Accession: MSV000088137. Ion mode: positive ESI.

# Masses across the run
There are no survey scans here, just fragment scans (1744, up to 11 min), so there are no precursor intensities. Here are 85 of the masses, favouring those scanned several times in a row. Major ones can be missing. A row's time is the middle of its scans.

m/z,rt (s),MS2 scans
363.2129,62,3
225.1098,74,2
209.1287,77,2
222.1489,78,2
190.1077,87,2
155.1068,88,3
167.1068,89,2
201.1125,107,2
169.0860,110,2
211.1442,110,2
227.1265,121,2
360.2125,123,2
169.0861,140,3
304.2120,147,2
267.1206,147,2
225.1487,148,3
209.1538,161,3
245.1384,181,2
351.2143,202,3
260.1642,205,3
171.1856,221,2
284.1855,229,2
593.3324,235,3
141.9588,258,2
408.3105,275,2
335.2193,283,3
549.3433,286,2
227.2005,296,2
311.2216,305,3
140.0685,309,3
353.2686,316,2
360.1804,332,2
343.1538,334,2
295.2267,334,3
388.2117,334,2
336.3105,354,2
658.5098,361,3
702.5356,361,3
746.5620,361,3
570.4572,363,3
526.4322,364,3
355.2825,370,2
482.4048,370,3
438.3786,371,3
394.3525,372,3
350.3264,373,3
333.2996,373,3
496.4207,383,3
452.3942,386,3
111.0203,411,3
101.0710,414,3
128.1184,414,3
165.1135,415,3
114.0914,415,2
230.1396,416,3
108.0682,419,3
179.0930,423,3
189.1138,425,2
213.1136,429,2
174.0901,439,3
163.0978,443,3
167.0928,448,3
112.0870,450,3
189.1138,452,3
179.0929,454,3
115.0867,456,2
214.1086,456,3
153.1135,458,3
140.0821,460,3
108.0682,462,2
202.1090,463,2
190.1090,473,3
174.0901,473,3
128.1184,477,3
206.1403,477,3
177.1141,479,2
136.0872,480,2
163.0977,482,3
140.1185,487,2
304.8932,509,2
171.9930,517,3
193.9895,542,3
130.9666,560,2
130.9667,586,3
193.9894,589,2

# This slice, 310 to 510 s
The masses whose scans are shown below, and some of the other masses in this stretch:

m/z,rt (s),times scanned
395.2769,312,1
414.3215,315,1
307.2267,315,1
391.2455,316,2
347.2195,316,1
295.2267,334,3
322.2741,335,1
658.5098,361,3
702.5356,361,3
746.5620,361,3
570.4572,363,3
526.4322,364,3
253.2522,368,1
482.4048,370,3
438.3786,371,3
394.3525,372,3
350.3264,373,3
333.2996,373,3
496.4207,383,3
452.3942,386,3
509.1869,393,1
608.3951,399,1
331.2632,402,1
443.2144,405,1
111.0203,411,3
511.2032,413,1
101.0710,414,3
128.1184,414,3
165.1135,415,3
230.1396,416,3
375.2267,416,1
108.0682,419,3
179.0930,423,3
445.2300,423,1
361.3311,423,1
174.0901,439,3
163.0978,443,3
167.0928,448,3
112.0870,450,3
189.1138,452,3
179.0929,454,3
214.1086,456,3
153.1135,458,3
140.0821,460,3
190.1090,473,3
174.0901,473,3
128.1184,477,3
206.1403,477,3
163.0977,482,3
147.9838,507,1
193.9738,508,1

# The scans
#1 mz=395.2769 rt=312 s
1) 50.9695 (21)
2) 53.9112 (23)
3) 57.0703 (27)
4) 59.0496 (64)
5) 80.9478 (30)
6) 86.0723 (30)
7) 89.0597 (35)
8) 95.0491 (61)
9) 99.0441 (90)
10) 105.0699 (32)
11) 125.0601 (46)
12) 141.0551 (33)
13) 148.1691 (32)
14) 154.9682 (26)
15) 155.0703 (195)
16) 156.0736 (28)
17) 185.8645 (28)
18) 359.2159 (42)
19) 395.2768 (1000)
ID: Ranked ion formulas (unconfirmed): C21H40NaO5+ 0.14. By mass alone: 155.0703 C8H11O3+, 125.0601 C7H9O2+, 99.0441 C5H7O2+, 95.0491 C6H7O+, 59.0496 C3H7O+.

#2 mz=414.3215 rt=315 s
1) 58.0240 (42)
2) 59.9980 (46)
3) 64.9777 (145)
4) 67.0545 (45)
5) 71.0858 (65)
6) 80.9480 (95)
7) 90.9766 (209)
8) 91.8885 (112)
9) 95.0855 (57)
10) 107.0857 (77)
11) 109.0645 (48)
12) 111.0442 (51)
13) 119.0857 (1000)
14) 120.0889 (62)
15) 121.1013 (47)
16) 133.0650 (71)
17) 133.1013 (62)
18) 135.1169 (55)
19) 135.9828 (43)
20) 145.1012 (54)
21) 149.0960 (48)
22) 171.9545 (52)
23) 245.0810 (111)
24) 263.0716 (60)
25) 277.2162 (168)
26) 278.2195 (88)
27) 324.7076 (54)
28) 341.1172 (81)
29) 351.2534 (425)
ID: Best ion formula, uncertain: C23H44NO5+. Estimated probability 0.78.

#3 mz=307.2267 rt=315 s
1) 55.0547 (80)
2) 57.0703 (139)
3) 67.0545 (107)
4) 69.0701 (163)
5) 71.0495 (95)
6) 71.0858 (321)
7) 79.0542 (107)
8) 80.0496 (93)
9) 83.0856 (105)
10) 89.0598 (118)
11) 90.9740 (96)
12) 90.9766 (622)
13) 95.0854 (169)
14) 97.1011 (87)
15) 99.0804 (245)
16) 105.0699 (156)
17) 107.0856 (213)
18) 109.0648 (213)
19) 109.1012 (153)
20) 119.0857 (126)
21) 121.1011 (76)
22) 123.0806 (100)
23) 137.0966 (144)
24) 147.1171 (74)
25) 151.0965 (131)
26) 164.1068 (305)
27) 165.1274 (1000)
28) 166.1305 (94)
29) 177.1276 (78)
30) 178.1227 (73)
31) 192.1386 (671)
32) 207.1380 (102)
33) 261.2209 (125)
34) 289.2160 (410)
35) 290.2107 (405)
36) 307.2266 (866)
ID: Best ion formula, uncertain: C19H31O3+. Estimated probability 0.82.

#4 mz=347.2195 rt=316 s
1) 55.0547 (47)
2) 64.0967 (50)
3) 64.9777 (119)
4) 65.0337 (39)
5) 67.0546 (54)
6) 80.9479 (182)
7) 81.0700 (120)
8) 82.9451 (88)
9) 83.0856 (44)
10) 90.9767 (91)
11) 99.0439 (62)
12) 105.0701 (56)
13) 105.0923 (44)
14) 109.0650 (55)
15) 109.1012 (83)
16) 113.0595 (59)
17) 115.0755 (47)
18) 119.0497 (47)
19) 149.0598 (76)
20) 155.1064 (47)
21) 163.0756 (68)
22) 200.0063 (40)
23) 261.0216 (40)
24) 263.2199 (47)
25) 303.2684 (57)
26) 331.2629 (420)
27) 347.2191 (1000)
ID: The ion is C19H32NaO4+. Another ion of the same compound would help confirm this.

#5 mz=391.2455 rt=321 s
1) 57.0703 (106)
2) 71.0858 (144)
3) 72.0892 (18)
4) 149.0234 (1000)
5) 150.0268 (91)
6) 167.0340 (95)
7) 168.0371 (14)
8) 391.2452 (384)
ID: Best ion formula, uncertain: C21H36NaO5+. Another ion of the same compound would help confirm this. Estimated probability 0.81.

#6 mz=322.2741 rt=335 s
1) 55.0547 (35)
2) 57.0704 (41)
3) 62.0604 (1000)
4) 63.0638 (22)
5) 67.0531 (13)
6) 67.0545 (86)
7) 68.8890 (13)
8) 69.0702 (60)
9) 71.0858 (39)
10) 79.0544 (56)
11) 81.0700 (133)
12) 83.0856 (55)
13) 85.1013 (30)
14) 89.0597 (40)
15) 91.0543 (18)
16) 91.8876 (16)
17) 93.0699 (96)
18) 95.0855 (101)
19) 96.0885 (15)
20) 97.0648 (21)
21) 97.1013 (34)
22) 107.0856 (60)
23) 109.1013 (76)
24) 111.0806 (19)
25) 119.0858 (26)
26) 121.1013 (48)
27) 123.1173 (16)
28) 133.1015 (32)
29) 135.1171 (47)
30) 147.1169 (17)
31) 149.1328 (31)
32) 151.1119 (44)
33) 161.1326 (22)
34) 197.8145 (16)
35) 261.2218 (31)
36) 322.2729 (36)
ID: Tentatively the lipid NAE 18:3 (C20H35NO2, [M+H]+). Estimated probability 0.95.

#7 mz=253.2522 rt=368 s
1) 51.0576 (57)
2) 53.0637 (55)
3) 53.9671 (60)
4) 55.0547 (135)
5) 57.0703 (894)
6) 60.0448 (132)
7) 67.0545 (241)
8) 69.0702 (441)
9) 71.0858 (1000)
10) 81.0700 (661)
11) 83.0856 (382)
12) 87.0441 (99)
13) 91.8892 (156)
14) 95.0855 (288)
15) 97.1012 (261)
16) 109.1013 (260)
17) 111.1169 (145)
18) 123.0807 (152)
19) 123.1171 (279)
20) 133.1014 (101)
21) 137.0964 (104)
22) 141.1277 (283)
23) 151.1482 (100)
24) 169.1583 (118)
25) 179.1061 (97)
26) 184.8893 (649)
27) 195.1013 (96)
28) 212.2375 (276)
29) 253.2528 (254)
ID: Best ion formula, uncertain: C17H33O+. Estimated probability 0.79.

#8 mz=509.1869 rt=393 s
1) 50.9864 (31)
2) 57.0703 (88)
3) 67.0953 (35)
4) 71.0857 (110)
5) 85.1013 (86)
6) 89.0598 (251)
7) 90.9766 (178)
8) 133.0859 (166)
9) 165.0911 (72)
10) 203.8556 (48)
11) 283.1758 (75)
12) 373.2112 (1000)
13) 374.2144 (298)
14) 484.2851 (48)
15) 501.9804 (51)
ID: By mass alone: 133.0859 C6H13O3+, 89.0598 C4H9O2+, 85.1013 C6H13+, 71.0857 C5H11+, 57.0703 C4H9+. Often a marker: 133.0859 (polyethylene glycol unit), 89.0598 (polyethylene glycol unit); isomers are possible.

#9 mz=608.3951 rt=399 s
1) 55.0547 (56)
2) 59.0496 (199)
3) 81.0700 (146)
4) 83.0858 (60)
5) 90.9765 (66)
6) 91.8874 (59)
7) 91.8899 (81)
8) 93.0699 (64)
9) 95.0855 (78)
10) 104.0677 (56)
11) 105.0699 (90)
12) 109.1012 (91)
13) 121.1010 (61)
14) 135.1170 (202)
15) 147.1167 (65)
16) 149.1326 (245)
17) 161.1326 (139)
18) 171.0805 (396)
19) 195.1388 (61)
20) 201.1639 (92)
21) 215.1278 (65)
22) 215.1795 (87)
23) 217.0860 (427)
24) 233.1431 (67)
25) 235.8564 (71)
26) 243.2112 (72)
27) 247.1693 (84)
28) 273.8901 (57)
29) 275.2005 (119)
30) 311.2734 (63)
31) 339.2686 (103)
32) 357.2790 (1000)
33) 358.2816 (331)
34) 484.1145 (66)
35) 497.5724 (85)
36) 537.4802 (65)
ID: Ranked ion formulas (unconfirmed): C37H54NO6+ 0.45. By mass alone: 161.1326 C12H17+, 149.1326 C11H17+, 135.1170 C10H15+, 81.0700 C6H9+, 59.0496 C3H7O+.

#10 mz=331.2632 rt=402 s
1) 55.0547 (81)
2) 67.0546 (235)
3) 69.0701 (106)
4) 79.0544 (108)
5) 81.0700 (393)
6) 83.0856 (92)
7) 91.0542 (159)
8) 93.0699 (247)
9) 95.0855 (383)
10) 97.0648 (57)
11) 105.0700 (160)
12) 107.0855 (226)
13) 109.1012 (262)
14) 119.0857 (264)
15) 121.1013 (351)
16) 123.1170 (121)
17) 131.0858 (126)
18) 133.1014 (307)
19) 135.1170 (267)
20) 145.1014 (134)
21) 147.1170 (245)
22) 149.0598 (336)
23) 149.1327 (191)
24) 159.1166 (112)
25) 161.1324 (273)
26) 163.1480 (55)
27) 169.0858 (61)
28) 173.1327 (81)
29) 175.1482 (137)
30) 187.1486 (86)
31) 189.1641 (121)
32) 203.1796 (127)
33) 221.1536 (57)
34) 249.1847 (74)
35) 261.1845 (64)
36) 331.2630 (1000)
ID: Tentatively the lipid FA 22:4;O (C22H36O3, [M+H-H2O]+). Estimated probability 0.83.

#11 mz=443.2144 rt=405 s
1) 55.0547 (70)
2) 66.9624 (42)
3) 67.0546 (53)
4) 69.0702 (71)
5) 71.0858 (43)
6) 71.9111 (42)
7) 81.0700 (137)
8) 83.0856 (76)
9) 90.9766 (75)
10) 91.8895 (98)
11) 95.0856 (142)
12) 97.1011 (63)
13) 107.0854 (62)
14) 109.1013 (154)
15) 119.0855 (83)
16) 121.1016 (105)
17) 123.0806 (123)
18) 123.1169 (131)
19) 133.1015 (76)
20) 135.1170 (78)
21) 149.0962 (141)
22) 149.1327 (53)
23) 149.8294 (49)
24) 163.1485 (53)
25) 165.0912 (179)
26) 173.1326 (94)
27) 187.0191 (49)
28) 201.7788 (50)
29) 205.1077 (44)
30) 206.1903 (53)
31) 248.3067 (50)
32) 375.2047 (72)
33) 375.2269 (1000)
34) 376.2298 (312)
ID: By mass alone: 165.0912 C10H13O2+, 149.0962 C10H13O+, 109.1013 C8H13+, 95.0856 C7H11+, 81.0700 C6H9+.

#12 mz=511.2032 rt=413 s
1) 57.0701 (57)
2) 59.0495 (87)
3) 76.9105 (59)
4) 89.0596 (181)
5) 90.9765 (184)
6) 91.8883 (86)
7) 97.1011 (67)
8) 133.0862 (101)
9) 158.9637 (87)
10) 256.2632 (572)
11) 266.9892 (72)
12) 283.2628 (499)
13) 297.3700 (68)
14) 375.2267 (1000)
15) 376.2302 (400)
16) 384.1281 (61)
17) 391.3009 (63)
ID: By mass alone: 133.0862 C6H13O3+, 97.1011 C7H13+, 89.0596 C4H9O2+, 59.0495 C3H7O+, 57.0701 C4H9+. Often a marker: 89.0596 (polyethylene glycol unit); isomers are possible.

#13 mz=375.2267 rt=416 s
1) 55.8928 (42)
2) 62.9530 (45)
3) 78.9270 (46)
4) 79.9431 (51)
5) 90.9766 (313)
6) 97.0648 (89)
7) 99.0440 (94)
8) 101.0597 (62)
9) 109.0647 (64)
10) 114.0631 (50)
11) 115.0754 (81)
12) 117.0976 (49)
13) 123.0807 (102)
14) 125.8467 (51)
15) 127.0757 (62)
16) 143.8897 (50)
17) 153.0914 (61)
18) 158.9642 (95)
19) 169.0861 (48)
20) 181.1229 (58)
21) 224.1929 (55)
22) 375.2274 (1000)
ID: By mass alone: 123.0807 C8H11O+, 115.0754 C6H11O2+, 109.0647 C7H9O+, 99.0440 C5H7O2+, 97.0648 C6H9O+.

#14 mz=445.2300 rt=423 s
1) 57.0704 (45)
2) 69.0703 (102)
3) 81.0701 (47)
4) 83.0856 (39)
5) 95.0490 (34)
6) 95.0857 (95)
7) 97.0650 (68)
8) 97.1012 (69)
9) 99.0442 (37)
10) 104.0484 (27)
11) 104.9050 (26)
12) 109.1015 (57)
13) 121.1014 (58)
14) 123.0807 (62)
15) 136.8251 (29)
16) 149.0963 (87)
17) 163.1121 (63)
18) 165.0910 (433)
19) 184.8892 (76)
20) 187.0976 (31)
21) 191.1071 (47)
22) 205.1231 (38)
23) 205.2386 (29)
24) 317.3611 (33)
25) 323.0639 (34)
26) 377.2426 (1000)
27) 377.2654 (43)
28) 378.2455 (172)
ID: By mass alone: 149.0963 C10H13O+, 97.1012 C7H13+, 97.0650 C6H9O+, 95.0857 C7H11+, 69.0703 C5H9+.

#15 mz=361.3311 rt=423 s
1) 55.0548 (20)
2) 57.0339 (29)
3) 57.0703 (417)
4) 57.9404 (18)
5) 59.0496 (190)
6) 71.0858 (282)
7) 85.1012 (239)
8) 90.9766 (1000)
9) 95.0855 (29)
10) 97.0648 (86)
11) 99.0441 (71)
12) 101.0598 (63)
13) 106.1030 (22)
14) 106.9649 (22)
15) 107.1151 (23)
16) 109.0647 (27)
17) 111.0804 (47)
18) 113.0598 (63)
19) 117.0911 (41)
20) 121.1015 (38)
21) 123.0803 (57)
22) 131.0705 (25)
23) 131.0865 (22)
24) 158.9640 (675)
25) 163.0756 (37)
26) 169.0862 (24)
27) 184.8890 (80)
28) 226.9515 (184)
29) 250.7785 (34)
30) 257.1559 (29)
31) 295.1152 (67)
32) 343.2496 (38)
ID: Best ion formula, uncertain: C21H45O4+. Much of the strong signal is not assigned to this ion.

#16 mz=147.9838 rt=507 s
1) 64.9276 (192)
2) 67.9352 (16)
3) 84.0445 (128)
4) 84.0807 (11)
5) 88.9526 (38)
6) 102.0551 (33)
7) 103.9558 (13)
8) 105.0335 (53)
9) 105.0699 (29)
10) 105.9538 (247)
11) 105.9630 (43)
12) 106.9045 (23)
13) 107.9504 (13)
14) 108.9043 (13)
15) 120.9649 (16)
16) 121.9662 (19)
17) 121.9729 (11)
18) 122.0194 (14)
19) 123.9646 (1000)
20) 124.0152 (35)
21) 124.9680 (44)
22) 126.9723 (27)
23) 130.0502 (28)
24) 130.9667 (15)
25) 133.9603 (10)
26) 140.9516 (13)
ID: Reads as inorganic or metal-containing ion. Estimated probability 0.80.

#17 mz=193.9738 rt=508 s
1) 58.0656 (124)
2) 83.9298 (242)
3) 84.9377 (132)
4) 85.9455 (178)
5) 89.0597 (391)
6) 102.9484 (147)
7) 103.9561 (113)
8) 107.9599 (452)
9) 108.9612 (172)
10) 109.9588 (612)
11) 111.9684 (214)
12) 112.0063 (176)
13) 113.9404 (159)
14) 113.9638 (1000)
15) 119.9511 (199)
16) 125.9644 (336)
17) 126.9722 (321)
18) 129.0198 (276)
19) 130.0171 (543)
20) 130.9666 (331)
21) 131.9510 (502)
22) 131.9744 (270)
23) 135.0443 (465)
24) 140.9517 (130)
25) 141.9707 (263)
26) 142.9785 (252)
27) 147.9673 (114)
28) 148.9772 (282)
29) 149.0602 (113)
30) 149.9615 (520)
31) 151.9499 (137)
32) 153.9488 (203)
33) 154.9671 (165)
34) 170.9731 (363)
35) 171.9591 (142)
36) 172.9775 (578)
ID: Reads as inorganic or metal-containing ion. Estimated probability 0.80.

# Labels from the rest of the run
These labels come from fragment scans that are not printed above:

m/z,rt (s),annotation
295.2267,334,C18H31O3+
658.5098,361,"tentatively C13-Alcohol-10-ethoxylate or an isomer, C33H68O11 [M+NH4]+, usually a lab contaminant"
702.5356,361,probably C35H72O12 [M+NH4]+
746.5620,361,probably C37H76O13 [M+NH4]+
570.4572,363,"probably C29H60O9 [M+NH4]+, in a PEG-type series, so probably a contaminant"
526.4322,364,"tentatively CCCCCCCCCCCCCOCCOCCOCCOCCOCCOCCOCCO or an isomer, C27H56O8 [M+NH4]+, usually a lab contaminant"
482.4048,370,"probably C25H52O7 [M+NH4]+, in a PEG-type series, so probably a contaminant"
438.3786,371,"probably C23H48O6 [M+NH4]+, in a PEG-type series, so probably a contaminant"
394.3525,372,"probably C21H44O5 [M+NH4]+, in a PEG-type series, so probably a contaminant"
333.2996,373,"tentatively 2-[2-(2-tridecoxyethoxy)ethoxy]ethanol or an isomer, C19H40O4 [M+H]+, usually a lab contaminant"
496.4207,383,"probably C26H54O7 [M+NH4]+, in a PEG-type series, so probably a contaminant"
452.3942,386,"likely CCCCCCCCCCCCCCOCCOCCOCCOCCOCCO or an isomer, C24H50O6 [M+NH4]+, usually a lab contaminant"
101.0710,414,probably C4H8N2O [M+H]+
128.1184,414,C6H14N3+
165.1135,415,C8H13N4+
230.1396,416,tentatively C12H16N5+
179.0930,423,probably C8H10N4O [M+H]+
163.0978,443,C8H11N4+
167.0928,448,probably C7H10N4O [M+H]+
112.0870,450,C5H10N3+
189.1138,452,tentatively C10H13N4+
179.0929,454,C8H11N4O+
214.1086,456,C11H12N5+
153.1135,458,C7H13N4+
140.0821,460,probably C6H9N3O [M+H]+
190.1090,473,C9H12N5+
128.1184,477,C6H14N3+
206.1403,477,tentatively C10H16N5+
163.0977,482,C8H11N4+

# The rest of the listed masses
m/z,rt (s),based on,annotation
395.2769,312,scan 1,unknown
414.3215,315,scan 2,tentatively C23H44NO5+
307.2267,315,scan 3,tentatively C19H31O3+
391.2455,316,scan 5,tentatively C21H36NaO5+
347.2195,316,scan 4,probably C19H32NaO4+
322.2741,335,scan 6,"tentatively NAE 18:3, C20H35NO2 [M+H]+"
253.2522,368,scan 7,tentatively C17H33O+
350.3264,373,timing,"probably [M+NH4]+ of the molecule that gives 333.2996 (tentatively 2-[2-(2-tridecoxyethoxy)ethoxy]ethanol or an isomer), usually a lab contaminant"
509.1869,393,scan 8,unknown
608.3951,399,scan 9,unknown
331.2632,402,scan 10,"tentatively FA 22:4;O, C22H36O3 [M+H-H2O]+"
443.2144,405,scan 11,unknown
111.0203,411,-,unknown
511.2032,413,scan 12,unknown
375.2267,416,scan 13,unknown
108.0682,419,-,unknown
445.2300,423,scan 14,unknown
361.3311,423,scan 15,tentatively C21H45O4+ (the spectrum may be mixed)
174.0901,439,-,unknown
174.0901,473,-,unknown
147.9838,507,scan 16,probably an inorganic or metal-containing ion
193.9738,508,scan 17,probably an inorganic or metal-containing ion

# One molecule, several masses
- At 373 s, 2 masses probably come from one molecule, tentatively 2-[2-(2-tridecoxyethoxy)ethoxy]ethanol or an isomer (C19H40O4), usually a lab contaminant: 333.2996 [M+H]+ and 350.3264 [M+NH4]+.